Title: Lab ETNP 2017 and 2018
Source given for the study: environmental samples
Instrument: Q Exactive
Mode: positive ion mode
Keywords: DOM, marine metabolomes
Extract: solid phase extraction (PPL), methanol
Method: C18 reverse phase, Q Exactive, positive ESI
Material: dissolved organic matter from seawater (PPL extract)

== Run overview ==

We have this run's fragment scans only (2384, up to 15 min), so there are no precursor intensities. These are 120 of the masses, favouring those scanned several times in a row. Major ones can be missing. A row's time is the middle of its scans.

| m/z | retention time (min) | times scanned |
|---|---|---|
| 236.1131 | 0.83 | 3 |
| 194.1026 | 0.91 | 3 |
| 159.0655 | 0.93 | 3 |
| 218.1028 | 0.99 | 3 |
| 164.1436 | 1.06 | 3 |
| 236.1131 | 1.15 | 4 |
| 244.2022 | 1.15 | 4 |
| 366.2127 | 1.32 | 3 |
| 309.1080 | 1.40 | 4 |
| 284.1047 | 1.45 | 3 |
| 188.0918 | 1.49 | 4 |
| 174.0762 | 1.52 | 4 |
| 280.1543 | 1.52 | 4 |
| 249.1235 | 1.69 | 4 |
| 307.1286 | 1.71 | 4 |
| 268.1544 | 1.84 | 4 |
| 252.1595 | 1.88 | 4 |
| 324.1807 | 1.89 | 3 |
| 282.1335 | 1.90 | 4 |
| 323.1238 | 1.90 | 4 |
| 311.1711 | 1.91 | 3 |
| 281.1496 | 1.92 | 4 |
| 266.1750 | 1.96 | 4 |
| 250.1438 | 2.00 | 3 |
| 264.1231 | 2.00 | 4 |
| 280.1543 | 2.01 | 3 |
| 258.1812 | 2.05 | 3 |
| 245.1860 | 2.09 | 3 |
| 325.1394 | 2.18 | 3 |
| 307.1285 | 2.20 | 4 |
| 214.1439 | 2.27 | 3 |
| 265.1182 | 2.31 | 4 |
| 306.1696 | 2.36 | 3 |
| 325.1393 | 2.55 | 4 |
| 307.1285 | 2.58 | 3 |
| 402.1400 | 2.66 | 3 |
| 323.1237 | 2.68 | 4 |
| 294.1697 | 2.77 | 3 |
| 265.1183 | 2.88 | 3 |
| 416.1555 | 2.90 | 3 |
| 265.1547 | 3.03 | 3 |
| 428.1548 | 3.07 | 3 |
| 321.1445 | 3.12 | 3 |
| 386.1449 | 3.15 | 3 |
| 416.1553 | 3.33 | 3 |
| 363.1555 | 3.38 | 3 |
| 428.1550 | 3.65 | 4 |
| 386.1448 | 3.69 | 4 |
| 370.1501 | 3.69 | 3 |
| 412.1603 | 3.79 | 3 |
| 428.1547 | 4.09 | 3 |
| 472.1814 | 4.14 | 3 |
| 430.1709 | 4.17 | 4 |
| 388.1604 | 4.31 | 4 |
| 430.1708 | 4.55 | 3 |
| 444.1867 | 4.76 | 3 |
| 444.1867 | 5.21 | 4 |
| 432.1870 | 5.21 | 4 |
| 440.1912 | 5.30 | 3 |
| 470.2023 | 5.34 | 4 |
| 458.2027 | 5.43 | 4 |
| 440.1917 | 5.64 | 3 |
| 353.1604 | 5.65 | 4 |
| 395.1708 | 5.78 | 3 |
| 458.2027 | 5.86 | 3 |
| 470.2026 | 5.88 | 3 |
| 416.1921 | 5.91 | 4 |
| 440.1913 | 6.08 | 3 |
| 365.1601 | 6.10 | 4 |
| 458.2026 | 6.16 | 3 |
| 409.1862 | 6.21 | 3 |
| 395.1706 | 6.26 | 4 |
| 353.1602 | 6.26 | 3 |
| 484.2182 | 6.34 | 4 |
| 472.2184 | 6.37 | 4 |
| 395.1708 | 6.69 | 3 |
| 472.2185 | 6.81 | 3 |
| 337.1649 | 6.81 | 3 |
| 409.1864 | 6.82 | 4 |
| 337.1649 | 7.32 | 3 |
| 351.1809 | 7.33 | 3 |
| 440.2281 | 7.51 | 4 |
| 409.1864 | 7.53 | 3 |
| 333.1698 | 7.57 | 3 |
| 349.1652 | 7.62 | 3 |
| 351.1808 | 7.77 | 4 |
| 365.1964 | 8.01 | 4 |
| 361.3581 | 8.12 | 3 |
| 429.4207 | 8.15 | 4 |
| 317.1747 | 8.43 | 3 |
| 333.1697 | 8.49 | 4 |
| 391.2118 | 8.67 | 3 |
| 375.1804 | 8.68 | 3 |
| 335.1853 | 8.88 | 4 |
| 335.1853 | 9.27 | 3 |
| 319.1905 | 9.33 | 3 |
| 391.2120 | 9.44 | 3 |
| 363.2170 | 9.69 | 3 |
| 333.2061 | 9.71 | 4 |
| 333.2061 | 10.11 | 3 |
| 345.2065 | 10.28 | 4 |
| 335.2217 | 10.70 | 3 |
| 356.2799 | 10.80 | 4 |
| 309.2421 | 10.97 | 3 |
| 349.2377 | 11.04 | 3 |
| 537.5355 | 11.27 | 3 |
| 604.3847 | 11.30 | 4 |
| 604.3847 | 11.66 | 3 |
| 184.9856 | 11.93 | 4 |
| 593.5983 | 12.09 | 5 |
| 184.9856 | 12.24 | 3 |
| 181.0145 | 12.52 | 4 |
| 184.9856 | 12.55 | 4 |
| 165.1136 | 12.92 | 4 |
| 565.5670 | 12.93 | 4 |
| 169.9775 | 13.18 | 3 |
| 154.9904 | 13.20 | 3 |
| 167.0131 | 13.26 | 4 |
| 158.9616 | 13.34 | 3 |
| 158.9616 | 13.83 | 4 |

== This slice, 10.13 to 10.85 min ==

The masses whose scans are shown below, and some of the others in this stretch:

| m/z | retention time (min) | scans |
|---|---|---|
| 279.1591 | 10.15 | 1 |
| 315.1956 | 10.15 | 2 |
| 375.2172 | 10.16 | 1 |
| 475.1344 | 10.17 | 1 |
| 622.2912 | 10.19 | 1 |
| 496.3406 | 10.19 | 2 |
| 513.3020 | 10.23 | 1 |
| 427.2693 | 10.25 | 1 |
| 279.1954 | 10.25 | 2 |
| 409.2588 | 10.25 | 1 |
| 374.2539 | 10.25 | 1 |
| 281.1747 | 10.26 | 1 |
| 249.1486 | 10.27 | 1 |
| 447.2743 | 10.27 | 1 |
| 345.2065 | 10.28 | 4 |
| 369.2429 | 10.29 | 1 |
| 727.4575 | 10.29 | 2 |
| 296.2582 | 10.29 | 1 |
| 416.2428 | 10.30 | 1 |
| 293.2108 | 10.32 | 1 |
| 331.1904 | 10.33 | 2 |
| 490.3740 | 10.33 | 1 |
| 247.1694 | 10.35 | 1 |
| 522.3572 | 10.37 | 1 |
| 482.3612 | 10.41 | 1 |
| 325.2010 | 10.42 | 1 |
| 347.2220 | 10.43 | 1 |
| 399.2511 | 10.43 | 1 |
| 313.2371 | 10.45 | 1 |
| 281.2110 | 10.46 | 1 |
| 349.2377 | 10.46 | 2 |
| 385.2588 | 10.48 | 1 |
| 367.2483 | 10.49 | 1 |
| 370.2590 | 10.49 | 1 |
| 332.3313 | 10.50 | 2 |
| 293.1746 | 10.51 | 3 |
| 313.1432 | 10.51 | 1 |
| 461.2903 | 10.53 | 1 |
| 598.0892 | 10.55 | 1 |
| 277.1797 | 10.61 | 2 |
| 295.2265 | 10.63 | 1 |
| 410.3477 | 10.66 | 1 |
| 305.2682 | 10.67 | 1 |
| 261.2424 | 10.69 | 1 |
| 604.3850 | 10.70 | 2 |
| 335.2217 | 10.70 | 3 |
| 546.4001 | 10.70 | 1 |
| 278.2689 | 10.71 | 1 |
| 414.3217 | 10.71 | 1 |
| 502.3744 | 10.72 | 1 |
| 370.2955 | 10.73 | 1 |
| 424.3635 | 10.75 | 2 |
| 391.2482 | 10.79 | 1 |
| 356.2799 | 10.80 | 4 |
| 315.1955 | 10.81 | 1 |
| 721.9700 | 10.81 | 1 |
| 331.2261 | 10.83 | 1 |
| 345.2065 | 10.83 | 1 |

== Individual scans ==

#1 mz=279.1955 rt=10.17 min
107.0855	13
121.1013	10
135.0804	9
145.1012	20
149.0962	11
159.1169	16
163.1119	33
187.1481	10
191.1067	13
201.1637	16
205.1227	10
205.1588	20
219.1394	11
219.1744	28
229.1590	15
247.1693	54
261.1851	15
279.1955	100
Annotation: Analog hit: Methyl jasmonate | CCC=CCC1C(=O)CCC1CC(=O)OC | [M+H]+ | delta +54.0470 | +C4H6. So [M+H]+ of C17H26O3. The formula is firmer than the structure.
Annotated peaks:
  107.0855 C8H11+
  121.1013 C9H13+
  145.1012 C11H13+
  149.0962 C10H13O+
  159.1169 C12H15+
  163.1119 C11H15O+
  187.1481 C14H19+
  191.1067 C12H15O2+
  201.1637 C15H21+
  205.1227 C13H17O2+
  205.1588 C14H21O+
  219.1744 C15H23O+
  229.1590 C16H21O+
  247.1693 C16H23O2+
  261.1851 C17H25O2+
  279.1955 C17H27O3+ (precursor)

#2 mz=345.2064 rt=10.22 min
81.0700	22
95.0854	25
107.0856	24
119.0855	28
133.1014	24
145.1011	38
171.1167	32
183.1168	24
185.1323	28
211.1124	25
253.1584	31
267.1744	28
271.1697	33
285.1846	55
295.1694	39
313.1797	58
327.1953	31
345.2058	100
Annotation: Composition C21H29O4+; not identified further. Confidence 1.00.
Annotated peaks:
  81.0700 C6H9+
  95.0854 C7H11+
  107.0856 C8H11+
  119.0855 C9H11+
  133.1014 C10H13+
  145.1011 C11H13+
  171.1167 C13H15+
  183.1168 C14H15+
  185.1323 C14H17+
  211.1124 C15H15O+
  253.1584 C18H21O+
  267.1744 C19H23O+
  271.1697 C18H23O2+
  285.1846 C19H25O2+
  295.1694 C20H23O2+
  313.1797 C20H25O3+
  327.1953 C21H27O3+
  345.2058 C21H29O4+ (precursor)

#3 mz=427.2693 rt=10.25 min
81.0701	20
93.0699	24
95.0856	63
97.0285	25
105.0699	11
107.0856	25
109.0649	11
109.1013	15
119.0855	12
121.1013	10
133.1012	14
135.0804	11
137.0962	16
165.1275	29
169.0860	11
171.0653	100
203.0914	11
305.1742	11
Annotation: Ion C23H39O7+, likely [M+H]+ of C23H38O7; structure open. Confidence 0.87.
Annotated peaks:
  81.0701 C6H9+
  93.0699 C7H9+
  95.0856 C7H11+
  97.0285 C5H5O2+
  105.0699 C8H9+
  107.0856 C8H11+
  109.0649 C7H9O+
  109.1013 C8H13+
  119.0855 C9H11+
  121.1013 C9H13+
  133.1012 C10H13+
  135.0804 C9H11O+
  137.0962 C9H13O+
  165.1275 C11H17O+
  169.0860 C9H13O3+
  171.0653 C8H11O4+
  203.0914 C9H15O5+

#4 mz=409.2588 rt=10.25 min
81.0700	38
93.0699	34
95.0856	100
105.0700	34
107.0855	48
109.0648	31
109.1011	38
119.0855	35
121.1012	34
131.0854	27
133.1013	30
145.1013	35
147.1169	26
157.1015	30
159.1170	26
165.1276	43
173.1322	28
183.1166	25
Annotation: Composition C23H37O6+; not identified further. Confidence 1.00.
Annotated peaks:
  81.0700 C6H9+
  93.0699 C7H9+
  95.0856 C7H11+
  105.0700 C8H9+
  107.0855 C8H11+
  109.0648 C7H9O+
  109.1011 C8H13+
  119.0855 C9H11+
  121.1012 C9H13+
  131.0854 C10H11+
  133.1013 C10H13+
  145.1013 C11H13+
  147.1169 C11H15+
  157.1015 C12H13+
  159.1170 C12H15+
  165.1276 C11H17O+
  173.1322 C13H17+
  183.1166 C14H15+

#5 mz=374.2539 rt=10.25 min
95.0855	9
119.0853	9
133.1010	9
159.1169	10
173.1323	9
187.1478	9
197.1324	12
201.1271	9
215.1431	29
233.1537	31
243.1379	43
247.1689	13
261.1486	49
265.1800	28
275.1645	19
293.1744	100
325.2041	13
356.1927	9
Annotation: Ion C19H36NO6+, likely [M+NH4]+ of C19H32O6; structure open. Confidence 0.97.
Annotated peaks:
  95.0855 C7H11+
  119.0853 C9H11+
  133.1010 C10H13+
  159.1169 C12H15+
  173.1323 C13H17+
  187.1478 C14H19+
  197.1324 C15H17+
  201.1271 C14H17O+
  243.1379 C16H19O2+
  247.1689 C16H23O2+
  261.1486 C16H21O3+
  265.1800 C16H25O3+
  275.1645 C17H23O3+
  293.1744 C17H25O4+

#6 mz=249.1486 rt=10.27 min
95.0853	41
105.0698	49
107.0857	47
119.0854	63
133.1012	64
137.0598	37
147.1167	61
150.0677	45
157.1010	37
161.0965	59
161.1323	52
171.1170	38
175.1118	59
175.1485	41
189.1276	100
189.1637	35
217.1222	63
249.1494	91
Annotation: Composition C15H21O3+; not identified further. Confidence 1.00.
Annotated peaks:
  95.0853 C7H11+
  105.0698 C8H9+
  107.0857 C8H11+
  119.0854 C9H11+
  133.1012 C10H13+
  137.0598 C8H9O2+
  147.1167 C11H15+
  150.0677 C9H10O2+•
  157.1010 C12H13+
  161.0965 C11H13O+
  161.1323 C12H17+
  171.1170 C13H15+
  175.1118 C12H15O+
  175.1485 C13H19+
  189.1276 C13H17O+
  217.1222 C14H17O2+
  249.1494 C15H21O3+ (precursor)

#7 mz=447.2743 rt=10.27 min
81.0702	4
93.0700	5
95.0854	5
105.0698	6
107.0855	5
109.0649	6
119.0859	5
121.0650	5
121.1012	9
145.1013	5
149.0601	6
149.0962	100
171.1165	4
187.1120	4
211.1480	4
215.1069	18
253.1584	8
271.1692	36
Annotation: Composition C26H39O6+; not identified further. Confidence 0.95.
Annotated peaks:
  81.0702 C6H9+
  93.0700 C7H9+
  95.0854 C7H11+
  105.0698 C8H9+
  107.0855 C8H11+
  109.0649 C7H9O+
  119.0859 C9H11+
  121.0650 C8H9O+
  121.1012 C9H13+
  145.1013 C11H13+
  149.0601 C9H9O2+
  149.0962 C10H13O+
  211.1480 C16H19+
  215.1069 C14H15O2+
  253.1584 C18H21O+
  271.1692 C18H23O2+

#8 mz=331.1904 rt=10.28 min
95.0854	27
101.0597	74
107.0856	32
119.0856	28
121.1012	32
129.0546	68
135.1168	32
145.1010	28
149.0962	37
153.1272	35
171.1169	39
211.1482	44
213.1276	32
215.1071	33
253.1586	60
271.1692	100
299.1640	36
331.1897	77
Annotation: Composition C20H27O4+; not identified further. Confidence 1.00.
Annotated peaks:
  95.0854 C7H11+
  101.0597 C5H9O2+
  107.0856 C8H11+
  119.0856 C9H11+
  121.1012 C9H13+
  129.0546 C6H9O3+
  135.1168 C10H15+
  145.1010 C11H13+
  149.0962 C10H13O+
  153.1272 C10H17O+
  171.1169 C13H15+
  211.1482 C16H19+
  213.1276 C15H17O+
  215.1071 C14H15O2+
  253.1586 C18H21O+
  271.1692 C18H23O2+
  299.1640 C19H23O3+
  331.1897 C20H27O4+ (precursor)

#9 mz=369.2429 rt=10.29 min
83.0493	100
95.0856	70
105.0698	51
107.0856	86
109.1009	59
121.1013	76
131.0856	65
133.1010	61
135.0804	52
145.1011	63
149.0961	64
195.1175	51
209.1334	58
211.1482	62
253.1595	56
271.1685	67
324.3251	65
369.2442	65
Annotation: Composition C24H33O3+; not identified further. Confidence 0.95.
Annotated peaks:
  83.0493 C5H7O+
  95.0856 C7H11+
  105.0698 C8H9+
  107.0856 C8H11+
  109.1009 C8H13+
  121.1013 C9H13+
  131.0856 C10H11+
  133.1010 C10H13+
  135.0804 C9H11O+
  145.1011 C11H13+
  149.0961 C10H13O+
  195.1175 C15H15+
  209.1334 C16H17+
  211.1482 C16H19+
  253.1595 C18H21O+
  271.1685 C18H23O2+
  369.2442 C24H33O3+ (precursor)

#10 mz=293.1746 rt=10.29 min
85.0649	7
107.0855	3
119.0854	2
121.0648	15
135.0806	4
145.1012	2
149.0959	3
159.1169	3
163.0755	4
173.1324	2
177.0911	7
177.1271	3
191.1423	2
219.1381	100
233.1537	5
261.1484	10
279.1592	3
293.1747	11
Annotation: Composition C17H25O4+; not identified further. Confidence 1.00.
Annotated peaks:
  85.0649 C5H9O+
  121.0648 C8H9O+
  177.0911 C11H13O2+
  219.1381 C14H19O2+
  233.1537 C15H21O2+
  261.1484 C16H21O3+
  293.1747 C17H25O4+ (precursor)

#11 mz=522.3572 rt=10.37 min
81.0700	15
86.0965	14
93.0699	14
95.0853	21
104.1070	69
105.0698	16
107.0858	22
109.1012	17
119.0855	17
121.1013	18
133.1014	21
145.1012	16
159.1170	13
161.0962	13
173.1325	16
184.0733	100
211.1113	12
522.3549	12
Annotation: [M+H]+ of LPC 18:1, C26H52NO7P (rule-based lipid annotation). Double-bond position and branching are not determined.
Annotated peaks:
  81.0700 C6H9+
  86.0965 C5H12N+
  93.0699 C7H9+
  95.0853 C7H11+
  104.1070 C5H14NO+
  105.0698 C8H9+
  107.0858 C8H11+
  109.1012 C8H13+
  119.0855 C9H11+
  121.1013 C9H13+
  133.1014 C10H13+
  145.1012 C11H13+
  159.1170 C12H15+
  161.0962 C11H13O+
  173.1325 C13H17+
  184.0733 C5H15NO4P+
  211.1113 C15H15O+
  522.3549 C26H53NO7P+ (precursor)

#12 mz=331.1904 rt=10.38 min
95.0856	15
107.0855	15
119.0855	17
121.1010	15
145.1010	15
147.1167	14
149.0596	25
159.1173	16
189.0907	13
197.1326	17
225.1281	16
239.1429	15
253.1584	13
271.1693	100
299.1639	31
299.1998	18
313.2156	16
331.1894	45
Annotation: Composition C20H27O4+; not identified further. Confidence 1.00.
Annotated peaks:
  95.0856 C7H11+
  107.0855 C8H11+
  119.0855 C9H11+
  121.1010 C9H13+
  145.1010 C11H13+
  147.1167 C11H15+
  149.0596 C9H9O2+
  159.1173 C12H15+
  189.0907 C12H13O2+
  197.1326 C15H17+
  225.1281 C16H17O+
  239.1429 C17H19O+
  253.1584 C18H21O+
  271.1693 C18H23O2+
  299.1639 C19H23O3+
  331.1894 C20H27O4+ (precursor)

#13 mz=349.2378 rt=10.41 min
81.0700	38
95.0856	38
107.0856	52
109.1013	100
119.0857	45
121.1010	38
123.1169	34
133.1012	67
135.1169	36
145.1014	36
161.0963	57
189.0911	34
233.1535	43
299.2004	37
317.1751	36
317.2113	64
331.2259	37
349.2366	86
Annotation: Composition C21H33O4+; not identified further. Confidence 1.00.
Annotated peaks:
  81.0700 C6H9+
  95.0856 C7H11+
  107.0856 C8H11+
  109.1013 C8H13+
  119.0857 C9H11+
  121.1010 C9H13+
  123.1169 C9H15+
  133.1012 C10H13+
  135.1169 C10H15+
  145.1014 C11H13+
  161.0963 C11H13O+
  189.0911 C12H13O2+
  233.1535 C15H21O2+
  299.2004 C20H27O2+
  317.2113 C20H29O3+
  331.2259 C21H31O3+
  349.2366 C21H33O4+ (precursor)

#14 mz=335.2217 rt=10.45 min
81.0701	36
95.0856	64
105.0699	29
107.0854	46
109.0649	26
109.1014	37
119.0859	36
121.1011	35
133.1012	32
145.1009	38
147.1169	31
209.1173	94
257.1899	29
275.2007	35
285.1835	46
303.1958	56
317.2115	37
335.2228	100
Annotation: Composition C20H31O4+; not identified further. Confidence 1.00.
Annotated peaks:
  81.0701 C6H9+
  95.0856 C7H11+
  105.0699 C8H9+
  107.0854 C8H11+
  109.0649 C7H9O+
  109.1014 C8H13+
  119.0859 C9H11+
  121.1011 C9H13+
  133.1012 C10H13+
  145.1009 C11H13+
  147.1169 C11H15+
  209.1173 C12H17O3+
  257.1899 C18H25O+
  275.2007 C18H27O2+
  303.1958 C19H27O3+
  317.2115 C20H29O3+
  335.2228 C20H31O4+ (precursor)

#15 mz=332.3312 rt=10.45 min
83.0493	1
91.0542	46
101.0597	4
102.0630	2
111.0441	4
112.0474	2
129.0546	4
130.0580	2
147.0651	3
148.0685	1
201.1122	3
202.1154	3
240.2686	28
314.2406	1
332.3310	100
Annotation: Benzyl-dimethyl-tetradecylammonium, CCCCCCCCCCCCCC[N+](C)(C)Cc1ccccc1 or a close isomer (C23H42N, [M]+). Confidence 0.96.
Annotated peaks:
  91.0542 C7H7+
  240.2686 C16H34N+
  332.3310 C23H42N+ (precursor)

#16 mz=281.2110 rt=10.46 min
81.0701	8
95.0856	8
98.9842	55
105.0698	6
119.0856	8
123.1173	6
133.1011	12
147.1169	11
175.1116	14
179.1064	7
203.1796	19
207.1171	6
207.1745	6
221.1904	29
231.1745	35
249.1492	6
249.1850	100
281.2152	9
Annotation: Composition C17H29O3+; not identified further. Confidence 1.00.
Annotated peaks:
  81.0701 C6H9+
  95.0856 C7H11+
  105.0698 C8H9+
  119.0856 C9H11+
  123.1173 C9H15+
  133.1011 C10H13+
  147.1169 C11H15+
  179.1064 C11H15O2+
  203.1796 C15H23+
  207.1745 C14H23O+
  221.1904 C15H25O+
  231.1745 C16H23O+
  249.1850 C16H25O2+

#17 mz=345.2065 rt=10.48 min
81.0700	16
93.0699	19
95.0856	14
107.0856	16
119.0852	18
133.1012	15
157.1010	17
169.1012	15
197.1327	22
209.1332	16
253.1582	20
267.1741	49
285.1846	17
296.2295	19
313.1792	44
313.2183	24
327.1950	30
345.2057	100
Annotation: Composition C21H29O4+; not identified further. Confidence 1.00.
Annotated peaks:
  81.0700 C6H9+
  93.0699 C7H9+
  95.0856 C7H11+
  107.0856 C8H11+
  119.0852 C9H11+
  133.1012 C10H13+
  157.1010 C12H13+
  169.1012 C13H13+
  197.1327 C15H17+
  209.1332 C16H17+
  253.1582 C18H21O+
  267.1741 C19H23O+
  285.1846 C19H25O2+
  313.1792 C20H25O3+
  327.1950 C21H27O3+
  345.2057 C21H29O4+ (precursor)

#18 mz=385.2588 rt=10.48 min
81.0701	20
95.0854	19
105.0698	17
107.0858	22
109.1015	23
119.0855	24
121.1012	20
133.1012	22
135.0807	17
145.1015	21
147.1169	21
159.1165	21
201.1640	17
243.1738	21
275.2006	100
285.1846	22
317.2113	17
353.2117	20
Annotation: Ion C21H37O6+, likely [M+H]+ of C21H36O6; structure open. Confidence 0.82.
Annotated peaks:
  81.0701 C6H9+
  95.0854 C7H11+
  105.0698 C8H9+
  107.0858 C8H11+
  109.1015 C8H13+
  119.0855 C9H11+
  121.1012 C9H13+
  133.1012 C10H13+
  135.0807 C9H11O+
  145.1015 C11H13+
  147.1169 C11H15+
  159.1165 C12H15+
  201.1640 C15H21+
  275.2006 C18H27O2+
  285.1846 C19H25O2+
  317.2113 C20H29O3+

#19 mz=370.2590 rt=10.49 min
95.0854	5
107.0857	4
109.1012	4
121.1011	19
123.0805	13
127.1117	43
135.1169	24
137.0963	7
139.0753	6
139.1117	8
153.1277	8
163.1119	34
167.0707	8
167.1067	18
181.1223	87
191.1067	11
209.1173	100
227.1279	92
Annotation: Composition C20H36NO5+; not identified further. Confidence 0.99.
Annotated peaks:
  95.0854 C7H11+
  109.1012 C8H13+
  121.1011 C9H13+
  123.0805 C8H11O+
  127.1117 C8H15O+
  135.1169 C10H15+
  137.0963 C9H13O+
  139.0753 C8H11O2+
  139.1117 C9H15O+
  153.1277 C10H17O+
  163.1119 C11H15O+
  167.0707 C9H11O3+
  167.1067 C10H15O2+
  181.1223 C11H17O2+
  191.1067 C12H15O2+
  209.1173 C12H17O3+
  227.1279 C12H19O4+

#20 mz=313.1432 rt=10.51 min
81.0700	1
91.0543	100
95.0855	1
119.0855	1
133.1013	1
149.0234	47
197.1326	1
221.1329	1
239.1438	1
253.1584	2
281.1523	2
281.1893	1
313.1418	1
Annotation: Composition C19H21O4+; not identified further. Confidence 1.00.
Annotated peaks:
  91.0543 C7H7+
  149.0234 C8H5O3+
  313.1418 C19H21O4+ (precursor)

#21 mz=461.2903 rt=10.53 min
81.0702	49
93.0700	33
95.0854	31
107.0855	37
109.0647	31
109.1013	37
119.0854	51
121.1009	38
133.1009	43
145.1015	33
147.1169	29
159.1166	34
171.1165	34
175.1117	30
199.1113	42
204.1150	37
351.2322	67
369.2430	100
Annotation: Composition C27H41O6+; not identified further. Confidence 1.00.
Annotated peaks:
  81.0702 C6H9+
  93.0700 C7H9+
  95.0854 C7H11+
  107.0855 C8H11+
  109.0647 C7H9O+
  109.1013 C8H13+
  119.0854 C9H11+
  121.1009 C9H13+
  133.1009 C10H13+
  145.1015 C11H13+
  147.1169 C11H15+
  159.1166 C12H15+
  171.1165 C13H15+
  175.1117 C12H15O+
  199.1113 C14H15O+
  204.1150 C13H16O2+•
  351.2322 C24H31O2+
  369.2430 C24H33O3+

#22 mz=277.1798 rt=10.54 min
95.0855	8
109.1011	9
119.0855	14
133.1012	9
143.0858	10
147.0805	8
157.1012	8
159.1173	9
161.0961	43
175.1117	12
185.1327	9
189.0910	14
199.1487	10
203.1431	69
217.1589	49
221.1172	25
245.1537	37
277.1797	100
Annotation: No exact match. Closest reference: Canangalia H, COC(=O)C=C(C)CCC1C(C)(O)CCC(O)C1(C)C ([M+H-2H2O]+ 249.1849), shifted by +27.9949 (+CO). Ion formula C17H25O3+. The link is tentative.
Annotated peaks:
  95.0855 C7H11+
  109.1011 C8H13+
  119.0855 C9H11+
  133.1012 C10H13+
  147.0805 C10H11O+
  157.1012 C12H13+
  159.1173 C12H15+
  161.0961 C11H13O+
  175.1117 C12H15O+
  189.0910 C12H13O2+
  199.1487 C15H19+
  203.1431 C14H19O+
  217.1589 C15H21O+
  221.1172 C13H17O3+
  245.1537 C16H21O2+
  277.1797 C17H25O3+ (precursor)

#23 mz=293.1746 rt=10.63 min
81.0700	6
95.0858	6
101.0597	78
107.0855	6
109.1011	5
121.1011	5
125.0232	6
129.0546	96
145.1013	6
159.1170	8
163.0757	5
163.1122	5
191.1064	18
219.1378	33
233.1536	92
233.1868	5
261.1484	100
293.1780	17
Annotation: Ion C17H25O4+, likely [M+H]+ of C17H24O4; structure open. Confidence 0.98.
Annotated peaks:
  81.0700 C6H9+
  95.0858 C7H11+
  101.0597 C5H9O2+
  107.0855 C8H11+
  109.1011 C8H13+
  121.1011 C9H13+
  125.0232 C6H5O3+
  129.0546 C6H9O3+
  145.1013 C11H13+
  159.1170 C12H15+
  163.0757 C10H11O2+
  163.1122 C11H15O+
  191.1064 C12H15O2+
  219.1378 C14H19O2+
  233.1536 C15H21O2+
  261.1484 C16H21O3+
  293.1780 C17H25O4+ (precursor)
Structure candidates for C17H24O4 [M+H]+, most likely first:
  COC(=O)CCCC(=O)c1cc(C(C)C)c(OC)cc1C, p=0.11
  methyl 5-(4-ethoxy-2,3,6-trimethylphenyl)-5-oxopentanoate, CCOc1cc(C)c(C(=O)CCCC(=O)OC)c(C)c1C, p=0.06
  other, p=0.83

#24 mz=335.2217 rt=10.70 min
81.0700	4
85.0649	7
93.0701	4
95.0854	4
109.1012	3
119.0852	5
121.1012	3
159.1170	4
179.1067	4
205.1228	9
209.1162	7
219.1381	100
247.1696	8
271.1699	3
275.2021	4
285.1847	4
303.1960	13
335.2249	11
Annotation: Composition C20H31O4+; not identified further. Confidence 1.00.
Annotated peaks:
  85.0649 C5H9O+
  95.0854 C7H11+
  119.0852 C9H11+
  179.1067 C11H15O2+
  205.1228 C13H17O2+
  219.1381 C14H19O2+
  247.1696 C16H23O2+
  303.1960 C19H27O3+
  335.2249 C20H31O4+ (precursor)

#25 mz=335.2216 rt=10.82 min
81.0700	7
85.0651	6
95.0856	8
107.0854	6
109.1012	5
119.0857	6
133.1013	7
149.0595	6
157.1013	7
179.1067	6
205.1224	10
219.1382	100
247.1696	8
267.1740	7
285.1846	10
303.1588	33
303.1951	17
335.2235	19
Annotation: Composition C20H31O4+; not identified further. Confidence 1.00.
Annotated peaks:
  81.0700 C6H9+
  85.0651 C5H9O+
  95.0856 C7H11+
  107.0854 C8H11+
  109.1012 C8H13+
  119.0857 C9H11+
  133.1013 C10H13+
  149.0595 C9H9O2+
  157.1013 C12H13+
  179.1067 C11H15O2+
  205.1224 C13H17O2+
  219.1382 C14H19O2+
  247.1696 C16H23O2+
  267.1740 C19H23O+
  285.1846 C19H25O2+
  303.1951 C19H27O3+
  335.2235 C20H31O4+ (precursor)

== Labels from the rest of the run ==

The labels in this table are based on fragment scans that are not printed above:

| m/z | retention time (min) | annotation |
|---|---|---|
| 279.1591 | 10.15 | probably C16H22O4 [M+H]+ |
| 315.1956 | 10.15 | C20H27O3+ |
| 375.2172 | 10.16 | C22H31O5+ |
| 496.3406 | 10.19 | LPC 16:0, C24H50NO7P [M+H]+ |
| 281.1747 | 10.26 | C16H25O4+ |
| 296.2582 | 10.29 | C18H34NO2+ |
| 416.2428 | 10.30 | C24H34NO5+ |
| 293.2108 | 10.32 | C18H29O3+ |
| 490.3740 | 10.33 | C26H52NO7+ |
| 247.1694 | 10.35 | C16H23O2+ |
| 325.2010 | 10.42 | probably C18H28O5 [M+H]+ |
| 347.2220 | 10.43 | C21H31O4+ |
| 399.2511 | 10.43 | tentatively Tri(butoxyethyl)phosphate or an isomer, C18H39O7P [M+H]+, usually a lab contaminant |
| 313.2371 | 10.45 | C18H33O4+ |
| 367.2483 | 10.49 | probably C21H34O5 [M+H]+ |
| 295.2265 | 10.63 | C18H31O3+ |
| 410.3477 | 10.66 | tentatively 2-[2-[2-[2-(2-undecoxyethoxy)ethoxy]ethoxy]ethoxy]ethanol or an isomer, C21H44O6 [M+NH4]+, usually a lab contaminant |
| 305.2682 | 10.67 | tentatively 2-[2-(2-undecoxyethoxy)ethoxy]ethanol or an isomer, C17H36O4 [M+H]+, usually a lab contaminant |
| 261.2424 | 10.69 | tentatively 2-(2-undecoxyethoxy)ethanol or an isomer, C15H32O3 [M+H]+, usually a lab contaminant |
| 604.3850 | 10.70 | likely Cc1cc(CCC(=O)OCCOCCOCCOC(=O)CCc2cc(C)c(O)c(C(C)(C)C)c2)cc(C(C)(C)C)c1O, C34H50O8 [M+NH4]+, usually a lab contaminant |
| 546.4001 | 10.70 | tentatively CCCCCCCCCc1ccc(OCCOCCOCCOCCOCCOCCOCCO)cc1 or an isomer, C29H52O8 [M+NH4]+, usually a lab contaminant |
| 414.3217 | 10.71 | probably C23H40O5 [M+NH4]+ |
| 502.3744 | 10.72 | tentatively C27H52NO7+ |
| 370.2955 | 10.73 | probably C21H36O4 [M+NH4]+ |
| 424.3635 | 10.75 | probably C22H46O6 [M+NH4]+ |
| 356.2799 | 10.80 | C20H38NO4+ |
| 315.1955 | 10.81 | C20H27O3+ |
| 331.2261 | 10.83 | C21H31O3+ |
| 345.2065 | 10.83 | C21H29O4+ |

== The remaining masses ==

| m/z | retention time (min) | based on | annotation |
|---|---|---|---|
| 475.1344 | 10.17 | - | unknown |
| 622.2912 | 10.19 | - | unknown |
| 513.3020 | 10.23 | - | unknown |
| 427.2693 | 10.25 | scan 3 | probably C23H38O7 [M+H]+ |
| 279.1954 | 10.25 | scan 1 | probably C17H26O3 [M+H]+ |
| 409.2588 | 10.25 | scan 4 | C23H37O6+ |
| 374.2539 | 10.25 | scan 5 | probably C19H32O6 [M+NH4]+ |
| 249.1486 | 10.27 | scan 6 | C15H21O3+ |
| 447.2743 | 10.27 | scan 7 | C26H39O6+ |
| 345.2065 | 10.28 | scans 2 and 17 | C21H29O4+ |
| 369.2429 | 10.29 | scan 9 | C24H33O3+ |
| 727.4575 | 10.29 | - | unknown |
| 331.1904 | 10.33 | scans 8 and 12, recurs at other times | C20H27O4+ (perhaps background, or a peak's tail) |
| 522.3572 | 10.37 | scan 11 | LPC 18:1, C26H52NO7P [M+H]+ |
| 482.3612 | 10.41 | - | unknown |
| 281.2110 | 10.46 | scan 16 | C17H29O3+ |
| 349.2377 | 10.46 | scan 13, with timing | probably [M+H-2H2O]+ of the molecule that gives 385.2588 (C21H36O6) |
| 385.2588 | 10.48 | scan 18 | probably C21H36O6 [M+H]+ |
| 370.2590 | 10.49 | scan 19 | C20H36NO5+ |
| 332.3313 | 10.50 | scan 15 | Benzyl-dimethyl-tetradecylammonium or an isomer, C23H42N [M]+, usually a lab contaminant |
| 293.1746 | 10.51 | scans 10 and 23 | probably C17H24O4 [M+H]+ |
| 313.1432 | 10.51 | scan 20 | C19H21O4+ |
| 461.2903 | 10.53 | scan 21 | C27H41O6+ |
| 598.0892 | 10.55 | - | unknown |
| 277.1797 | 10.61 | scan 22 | C17H25O3+ |
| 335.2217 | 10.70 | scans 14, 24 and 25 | C20H31O4+ |
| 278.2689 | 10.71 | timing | probably [M+NH4]+ of the molecule that gives 261.2424 (tentatively 2-(2-undecoxyethoxy)ethanol or an isomer), usually a lab contaminant |
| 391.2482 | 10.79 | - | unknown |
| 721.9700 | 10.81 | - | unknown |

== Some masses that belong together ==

- At 10.48 min, 2 masses probably come from one molecule, C21H36O6: 385.2588 [M+H]+ and 349.2377 [M+H-2H2O]+.
- At 10.69 min, 2 masses probably come from one molecule, tentatively 2-(2-undecoxyethoxy)ethanol or an isomer (C15H32O3), usually a lab contaminant: 261.2424 [M+H]+ and 278.2689 [M+NH4]+.